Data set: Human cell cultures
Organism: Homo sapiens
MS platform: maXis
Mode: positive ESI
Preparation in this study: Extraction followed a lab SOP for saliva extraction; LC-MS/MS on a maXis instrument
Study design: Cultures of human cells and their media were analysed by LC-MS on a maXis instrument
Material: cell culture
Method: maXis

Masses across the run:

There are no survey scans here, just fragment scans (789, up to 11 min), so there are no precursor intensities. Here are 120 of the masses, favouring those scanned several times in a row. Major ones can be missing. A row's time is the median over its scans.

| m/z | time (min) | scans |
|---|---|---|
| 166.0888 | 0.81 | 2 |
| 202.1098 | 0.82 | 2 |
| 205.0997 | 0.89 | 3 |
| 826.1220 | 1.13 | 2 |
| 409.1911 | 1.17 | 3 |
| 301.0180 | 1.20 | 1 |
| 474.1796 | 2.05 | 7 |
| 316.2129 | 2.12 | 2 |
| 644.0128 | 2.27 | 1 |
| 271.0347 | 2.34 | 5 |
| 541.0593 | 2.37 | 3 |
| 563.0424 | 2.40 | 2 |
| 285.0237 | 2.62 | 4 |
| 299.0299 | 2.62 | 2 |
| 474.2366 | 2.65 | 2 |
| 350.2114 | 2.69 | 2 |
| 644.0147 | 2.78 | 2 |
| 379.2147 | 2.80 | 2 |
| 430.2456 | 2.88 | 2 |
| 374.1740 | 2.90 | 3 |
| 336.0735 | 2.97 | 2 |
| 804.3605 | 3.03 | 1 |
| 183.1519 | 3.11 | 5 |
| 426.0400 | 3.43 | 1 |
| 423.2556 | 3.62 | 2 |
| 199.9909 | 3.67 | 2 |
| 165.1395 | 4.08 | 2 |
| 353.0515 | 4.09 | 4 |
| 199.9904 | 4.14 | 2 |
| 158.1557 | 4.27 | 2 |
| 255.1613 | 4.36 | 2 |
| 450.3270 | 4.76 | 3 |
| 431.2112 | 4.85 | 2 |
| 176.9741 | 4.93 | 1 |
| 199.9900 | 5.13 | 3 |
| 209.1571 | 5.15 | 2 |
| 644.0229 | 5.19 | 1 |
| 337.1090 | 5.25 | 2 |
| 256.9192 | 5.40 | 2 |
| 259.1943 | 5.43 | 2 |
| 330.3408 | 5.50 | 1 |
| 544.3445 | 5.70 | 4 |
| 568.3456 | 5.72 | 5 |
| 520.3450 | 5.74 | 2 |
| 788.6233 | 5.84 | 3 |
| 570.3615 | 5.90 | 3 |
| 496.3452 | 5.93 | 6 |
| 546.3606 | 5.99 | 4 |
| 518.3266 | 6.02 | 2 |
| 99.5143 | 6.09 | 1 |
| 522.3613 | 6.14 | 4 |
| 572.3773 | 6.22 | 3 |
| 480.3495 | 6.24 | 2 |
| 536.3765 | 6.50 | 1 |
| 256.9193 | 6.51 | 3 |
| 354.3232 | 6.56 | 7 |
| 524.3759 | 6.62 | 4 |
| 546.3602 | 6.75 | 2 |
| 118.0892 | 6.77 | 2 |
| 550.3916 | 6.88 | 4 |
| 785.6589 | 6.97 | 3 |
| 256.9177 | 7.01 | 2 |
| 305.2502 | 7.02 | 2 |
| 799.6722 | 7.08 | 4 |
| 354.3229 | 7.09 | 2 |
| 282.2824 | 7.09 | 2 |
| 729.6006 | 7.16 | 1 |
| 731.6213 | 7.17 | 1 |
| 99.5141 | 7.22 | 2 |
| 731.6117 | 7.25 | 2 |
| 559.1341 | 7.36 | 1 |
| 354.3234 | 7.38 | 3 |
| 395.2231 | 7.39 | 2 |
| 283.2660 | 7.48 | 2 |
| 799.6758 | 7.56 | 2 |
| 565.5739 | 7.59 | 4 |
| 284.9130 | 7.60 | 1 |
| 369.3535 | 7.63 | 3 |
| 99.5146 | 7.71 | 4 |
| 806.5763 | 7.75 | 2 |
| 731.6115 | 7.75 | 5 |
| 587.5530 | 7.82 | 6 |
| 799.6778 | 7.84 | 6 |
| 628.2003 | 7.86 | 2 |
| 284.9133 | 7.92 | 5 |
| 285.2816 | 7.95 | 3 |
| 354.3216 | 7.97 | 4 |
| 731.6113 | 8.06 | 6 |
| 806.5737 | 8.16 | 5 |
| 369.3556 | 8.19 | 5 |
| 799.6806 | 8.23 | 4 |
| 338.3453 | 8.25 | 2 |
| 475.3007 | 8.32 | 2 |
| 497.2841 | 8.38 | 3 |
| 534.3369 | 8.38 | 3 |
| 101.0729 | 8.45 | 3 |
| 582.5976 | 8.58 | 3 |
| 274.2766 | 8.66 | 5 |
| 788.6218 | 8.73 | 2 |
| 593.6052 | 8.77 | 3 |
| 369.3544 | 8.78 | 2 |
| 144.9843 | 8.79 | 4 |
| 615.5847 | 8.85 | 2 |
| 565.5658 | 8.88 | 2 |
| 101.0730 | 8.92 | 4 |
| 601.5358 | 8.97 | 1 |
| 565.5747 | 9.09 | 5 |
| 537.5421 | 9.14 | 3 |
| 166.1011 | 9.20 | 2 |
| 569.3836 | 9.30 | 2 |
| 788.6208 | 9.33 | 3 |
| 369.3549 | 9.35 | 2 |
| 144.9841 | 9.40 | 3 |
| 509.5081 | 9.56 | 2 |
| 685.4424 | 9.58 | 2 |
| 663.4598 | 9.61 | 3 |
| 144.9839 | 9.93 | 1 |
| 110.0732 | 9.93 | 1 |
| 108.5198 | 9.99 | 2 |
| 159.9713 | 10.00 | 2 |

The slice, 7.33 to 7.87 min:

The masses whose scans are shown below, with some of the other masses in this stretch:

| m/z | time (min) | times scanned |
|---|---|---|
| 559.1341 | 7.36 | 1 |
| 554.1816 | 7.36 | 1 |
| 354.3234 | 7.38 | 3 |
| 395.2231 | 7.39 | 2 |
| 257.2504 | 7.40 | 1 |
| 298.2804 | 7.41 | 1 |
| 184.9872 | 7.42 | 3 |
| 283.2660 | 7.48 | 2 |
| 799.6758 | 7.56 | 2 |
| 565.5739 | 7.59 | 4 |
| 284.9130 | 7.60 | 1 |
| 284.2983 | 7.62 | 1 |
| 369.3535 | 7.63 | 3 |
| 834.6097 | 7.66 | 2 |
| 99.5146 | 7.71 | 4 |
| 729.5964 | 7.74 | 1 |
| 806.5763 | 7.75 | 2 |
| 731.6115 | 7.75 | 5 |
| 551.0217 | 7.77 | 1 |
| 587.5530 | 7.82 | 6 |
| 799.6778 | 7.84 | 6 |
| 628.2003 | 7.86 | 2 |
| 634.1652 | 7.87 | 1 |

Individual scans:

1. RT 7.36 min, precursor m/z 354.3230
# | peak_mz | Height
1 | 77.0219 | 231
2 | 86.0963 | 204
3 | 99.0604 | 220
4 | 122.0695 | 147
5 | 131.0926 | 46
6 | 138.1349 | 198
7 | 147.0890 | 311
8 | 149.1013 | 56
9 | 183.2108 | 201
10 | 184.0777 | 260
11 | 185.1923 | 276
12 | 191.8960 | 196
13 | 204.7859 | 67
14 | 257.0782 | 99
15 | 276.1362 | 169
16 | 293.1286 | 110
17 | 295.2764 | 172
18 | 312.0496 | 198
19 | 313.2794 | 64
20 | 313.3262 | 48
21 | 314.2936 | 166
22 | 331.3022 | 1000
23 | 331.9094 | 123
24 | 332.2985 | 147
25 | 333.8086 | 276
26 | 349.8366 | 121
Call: No confident formula. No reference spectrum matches.

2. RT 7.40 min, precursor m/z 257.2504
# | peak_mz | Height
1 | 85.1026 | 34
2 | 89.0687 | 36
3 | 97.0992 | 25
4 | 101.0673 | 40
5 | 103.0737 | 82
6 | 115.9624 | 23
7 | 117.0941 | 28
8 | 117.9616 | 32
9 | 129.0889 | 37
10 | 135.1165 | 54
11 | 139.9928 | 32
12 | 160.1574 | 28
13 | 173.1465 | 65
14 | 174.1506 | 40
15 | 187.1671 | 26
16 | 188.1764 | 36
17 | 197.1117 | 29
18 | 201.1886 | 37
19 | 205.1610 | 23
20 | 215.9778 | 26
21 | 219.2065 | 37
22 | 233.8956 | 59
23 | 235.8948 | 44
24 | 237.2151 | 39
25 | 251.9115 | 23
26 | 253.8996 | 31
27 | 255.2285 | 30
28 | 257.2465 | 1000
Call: Ion formula probably C16H33O2+. This scan alone may not settle the call.

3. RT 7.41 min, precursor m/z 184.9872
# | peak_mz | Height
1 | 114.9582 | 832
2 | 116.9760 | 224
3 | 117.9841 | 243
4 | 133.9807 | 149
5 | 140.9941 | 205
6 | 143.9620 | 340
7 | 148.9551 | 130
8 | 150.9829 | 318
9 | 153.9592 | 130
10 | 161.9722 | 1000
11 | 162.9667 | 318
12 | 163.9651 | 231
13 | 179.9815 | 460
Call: Likely inorganic or metal-containing ion. This scan alone may not settle the call.

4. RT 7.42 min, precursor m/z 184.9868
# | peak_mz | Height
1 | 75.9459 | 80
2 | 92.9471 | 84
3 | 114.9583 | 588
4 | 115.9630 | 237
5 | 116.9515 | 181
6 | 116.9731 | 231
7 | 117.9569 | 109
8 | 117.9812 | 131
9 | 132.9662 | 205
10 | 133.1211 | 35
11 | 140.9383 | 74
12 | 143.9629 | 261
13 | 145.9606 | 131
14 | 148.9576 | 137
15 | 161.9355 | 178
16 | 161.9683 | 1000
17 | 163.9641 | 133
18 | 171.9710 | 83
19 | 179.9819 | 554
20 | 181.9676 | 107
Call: Likely inorganic or metal-containing ion. This scan alone may not settle the call.

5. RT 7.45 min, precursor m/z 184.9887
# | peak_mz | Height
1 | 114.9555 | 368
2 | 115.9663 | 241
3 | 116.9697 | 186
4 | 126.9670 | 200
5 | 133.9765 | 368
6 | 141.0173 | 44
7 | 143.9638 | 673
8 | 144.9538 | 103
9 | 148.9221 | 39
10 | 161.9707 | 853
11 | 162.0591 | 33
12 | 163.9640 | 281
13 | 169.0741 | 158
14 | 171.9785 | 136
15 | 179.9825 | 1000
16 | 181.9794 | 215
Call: Likely inorganic or metal-containing ion. This scan alone may not settle the call.

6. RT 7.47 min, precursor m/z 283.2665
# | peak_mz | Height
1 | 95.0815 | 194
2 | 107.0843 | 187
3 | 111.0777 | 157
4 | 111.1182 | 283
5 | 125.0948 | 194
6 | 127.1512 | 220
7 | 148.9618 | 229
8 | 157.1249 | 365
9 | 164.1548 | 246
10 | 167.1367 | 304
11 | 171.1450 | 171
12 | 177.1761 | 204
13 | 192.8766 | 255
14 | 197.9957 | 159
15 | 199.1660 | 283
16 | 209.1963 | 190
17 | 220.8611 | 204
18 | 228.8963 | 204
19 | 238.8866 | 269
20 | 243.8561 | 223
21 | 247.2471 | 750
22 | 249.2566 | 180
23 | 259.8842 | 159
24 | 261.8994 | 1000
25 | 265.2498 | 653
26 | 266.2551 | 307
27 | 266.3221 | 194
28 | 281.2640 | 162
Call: No confident formula. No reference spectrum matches.

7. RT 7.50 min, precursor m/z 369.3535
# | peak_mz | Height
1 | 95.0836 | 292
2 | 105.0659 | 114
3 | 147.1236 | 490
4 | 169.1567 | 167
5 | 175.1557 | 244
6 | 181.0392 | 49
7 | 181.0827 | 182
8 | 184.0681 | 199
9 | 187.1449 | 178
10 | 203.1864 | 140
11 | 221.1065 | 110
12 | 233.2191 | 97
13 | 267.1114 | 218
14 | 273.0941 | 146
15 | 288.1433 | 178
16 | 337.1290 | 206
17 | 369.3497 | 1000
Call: The ion is C27H45+. This scan alone may not settle the call. Some main peaks are unassigned, so the spectrum may be mixed.

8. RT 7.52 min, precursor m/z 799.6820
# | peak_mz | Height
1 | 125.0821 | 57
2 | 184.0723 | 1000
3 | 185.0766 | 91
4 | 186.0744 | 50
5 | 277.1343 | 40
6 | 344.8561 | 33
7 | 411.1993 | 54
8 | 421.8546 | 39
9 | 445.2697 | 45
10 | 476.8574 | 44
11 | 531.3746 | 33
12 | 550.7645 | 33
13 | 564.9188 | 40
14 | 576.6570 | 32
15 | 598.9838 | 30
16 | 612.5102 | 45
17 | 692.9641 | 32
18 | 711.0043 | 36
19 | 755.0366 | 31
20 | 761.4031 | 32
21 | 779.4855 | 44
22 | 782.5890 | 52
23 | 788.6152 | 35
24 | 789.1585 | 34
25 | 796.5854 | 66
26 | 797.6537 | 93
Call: Likely formula C46H91N2O6P ([M+H]+, ion C46H92N2O6P+). This scan alone may not settle the call.
Peak assignments:
- 184.0723 C5H15NO4P+
- 445.2697 C23H42O6P+

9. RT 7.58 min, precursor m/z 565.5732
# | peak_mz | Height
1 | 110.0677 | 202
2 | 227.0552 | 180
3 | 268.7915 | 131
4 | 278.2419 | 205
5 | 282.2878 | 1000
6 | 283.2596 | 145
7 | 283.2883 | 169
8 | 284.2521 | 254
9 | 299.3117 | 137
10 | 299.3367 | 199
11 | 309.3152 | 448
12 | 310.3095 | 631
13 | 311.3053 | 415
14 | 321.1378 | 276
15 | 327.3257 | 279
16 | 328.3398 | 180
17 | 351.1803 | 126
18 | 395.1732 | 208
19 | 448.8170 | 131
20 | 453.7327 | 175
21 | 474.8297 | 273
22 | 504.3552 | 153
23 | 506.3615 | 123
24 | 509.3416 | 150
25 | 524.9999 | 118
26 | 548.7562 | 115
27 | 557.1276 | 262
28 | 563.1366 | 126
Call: The ion is C36H73N2O2+. This scan alone may not settle the call.

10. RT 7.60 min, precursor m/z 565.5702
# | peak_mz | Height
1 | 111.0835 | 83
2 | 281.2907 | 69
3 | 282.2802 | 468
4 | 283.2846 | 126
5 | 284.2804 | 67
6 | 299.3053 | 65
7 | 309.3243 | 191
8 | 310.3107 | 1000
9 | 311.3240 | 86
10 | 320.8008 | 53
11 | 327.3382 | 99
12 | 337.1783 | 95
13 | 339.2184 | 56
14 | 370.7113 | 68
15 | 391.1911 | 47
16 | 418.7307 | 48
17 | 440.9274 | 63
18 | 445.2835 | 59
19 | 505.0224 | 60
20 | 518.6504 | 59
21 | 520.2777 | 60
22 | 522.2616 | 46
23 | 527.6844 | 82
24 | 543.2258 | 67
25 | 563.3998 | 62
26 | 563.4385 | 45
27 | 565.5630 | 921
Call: Ion formula probably C36H73N2O2+.
Structure candidates for C36H72N2O2 [M+H]+, most likely first:
- 0.31 N-[2-(hexadecanoylamino)ethyl]octadecanamide, CCCCCCCCCCCCCCCCCC(=O)NCCNC(=O)CCCCCCCCCCCCCCC
- 0.09 N-[4-(hexadecanoylamino)butyl]hexadecanamide, CCCCCCCCCCCCCCCC(=O)NCCCCNC(=O)CCCCCCCCCCCCCCC
- 0.60 something else
Peak assignments:
- 282.2802 C18H36NO+
- 299.3053 C18H39N2O+
- 309.3243 C20H41N2+
- 310.3107 C20H40NO+
- 327.3382 C20H43N2O+
- 565.5630 precursor

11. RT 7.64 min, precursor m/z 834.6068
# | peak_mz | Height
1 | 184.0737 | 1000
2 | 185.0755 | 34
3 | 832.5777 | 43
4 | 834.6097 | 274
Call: [M+H]+ of PC 40:6, C48H84NO8P (rule-based lipid annotation).
Peak assignments:
- 184.0737 C5H15NO4P+
- 834.6097 precursor

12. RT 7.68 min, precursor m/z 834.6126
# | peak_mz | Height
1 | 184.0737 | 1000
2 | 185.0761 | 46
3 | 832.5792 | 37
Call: Lipid PC 40:6 (C48H84NO8P, [M+H]+); chains and positions are not fixed.
Peak assignments:
- 184.0737 C5H15NO4P+

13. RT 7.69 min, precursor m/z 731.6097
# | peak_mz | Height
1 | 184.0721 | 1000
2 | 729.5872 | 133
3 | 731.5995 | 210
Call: Level 3: SM 36:1;O2 | C41H83N2O6P | [M+H]+.
Peak assignments:
- 184.0721 C5H15NO4P+

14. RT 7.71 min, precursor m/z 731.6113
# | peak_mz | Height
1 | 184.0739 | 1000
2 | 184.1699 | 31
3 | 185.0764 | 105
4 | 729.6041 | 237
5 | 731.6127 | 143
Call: Level 3: SM 36:1;O2 | C41H83N2O6P | [M+H]+. Sum composition; the individual chains are not resolved.
Peak assignments:
- 184.0739 C5H15NO4P+
- 731.6127 precursor

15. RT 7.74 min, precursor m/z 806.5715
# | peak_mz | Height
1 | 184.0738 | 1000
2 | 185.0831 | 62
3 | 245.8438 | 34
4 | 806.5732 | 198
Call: Level 3: PC 38:6 | C46H80NO8P | [M+H]+.
Peak assignments:
- 184.0738 C5H15NO4P+
- 185.0831 C9H13O4+
- 806.5732 precursor

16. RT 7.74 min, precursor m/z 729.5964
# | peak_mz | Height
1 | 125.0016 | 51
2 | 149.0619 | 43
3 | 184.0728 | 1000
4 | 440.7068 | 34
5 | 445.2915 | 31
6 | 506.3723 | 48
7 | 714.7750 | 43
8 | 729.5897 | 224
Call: sphingomyelin; SM 36:2;O2; C41H81N2O6P; [M+H]+.
Peak assignments:
- 125.0016 C2H6O4P+
- 149.0619 C9H9O2+
- 184.0728 C5H15NO4P+
- 729.5897 precursor

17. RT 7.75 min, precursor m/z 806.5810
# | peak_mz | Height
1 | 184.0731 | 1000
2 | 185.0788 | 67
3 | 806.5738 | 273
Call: Probably PC 38:6, C46H80NO8P, as [M+H]+.
Peak assignments:
- 184.0731 C5H15NO4P+
- 806.5738 precursor

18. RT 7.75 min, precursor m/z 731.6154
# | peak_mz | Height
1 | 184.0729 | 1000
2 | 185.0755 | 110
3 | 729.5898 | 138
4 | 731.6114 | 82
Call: [M+H]+ of SM 36:1;O2, C41H83N2O6P (rule-based lipid annotation).
Peak assignments:
- 184.0729 C5H15NO4P+
- 731.6114 precursor

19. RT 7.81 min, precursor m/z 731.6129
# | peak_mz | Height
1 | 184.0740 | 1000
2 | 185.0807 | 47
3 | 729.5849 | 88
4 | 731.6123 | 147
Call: SM 36:1;O2, C41H83N2O6P, [M+H]+; sphingomyelin by its class-specific fragments.
Peak assignments:
- 184.0740 C5H15NO4P+
- 731.6123 precursor

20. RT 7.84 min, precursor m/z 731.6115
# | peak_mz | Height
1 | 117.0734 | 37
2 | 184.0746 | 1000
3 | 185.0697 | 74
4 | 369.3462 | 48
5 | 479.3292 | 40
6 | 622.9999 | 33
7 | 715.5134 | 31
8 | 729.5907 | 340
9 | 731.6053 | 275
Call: Lipid: SM 36:1;O2 (C41H83N2O6P, [M+H]+).
Peak assignments:
- 369.3462 C22H45N2O2+
- 731.6053 precursor

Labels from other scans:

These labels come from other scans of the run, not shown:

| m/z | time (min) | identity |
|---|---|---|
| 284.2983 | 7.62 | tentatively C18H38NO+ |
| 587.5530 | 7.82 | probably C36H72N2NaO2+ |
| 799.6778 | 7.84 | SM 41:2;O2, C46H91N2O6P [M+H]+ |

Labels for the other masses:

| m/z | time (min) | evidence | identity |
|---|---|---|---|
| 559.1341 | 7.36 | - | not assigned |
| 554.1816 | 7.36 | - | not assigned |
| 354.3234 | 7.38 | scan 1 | not assigned |
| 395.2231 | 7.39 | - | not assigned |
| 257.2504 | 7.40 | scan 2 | tentatively C16H33O2+ |
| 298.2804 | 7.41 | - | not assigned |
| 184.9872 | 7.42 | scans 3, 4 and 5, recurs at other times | probably an inorganic or metal-containing ion (perhaps background, or a peak's tail) |
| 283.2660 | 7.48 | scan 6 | not assigned |
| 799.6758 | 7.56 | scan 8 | probably C46H91N2O6P [M+H]+ |
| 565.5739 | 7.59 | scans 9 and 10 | probably C36H73N2O2+ |
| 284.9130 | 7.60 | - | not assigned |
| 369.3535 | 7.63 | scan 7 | probably C27H45+ (the spectrum may be mixed) |
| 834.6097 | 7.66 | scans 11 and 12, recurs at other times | PC 40:6, C48H84NO8P [M+H]+ (perhaps background, or a peak's tail) |
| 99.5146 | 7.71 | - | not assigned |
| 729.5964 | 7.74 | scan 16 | SM 36:2;O2, C41H81N2O6P [M+H]+ |
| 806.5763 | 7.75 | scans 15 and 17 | PC 38:6, C46H80NO8P [M+H]+ |
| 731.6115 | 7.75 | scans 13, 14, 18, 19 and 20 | SM 36:1;O2, C41H83N2O6P [M+H]+ |
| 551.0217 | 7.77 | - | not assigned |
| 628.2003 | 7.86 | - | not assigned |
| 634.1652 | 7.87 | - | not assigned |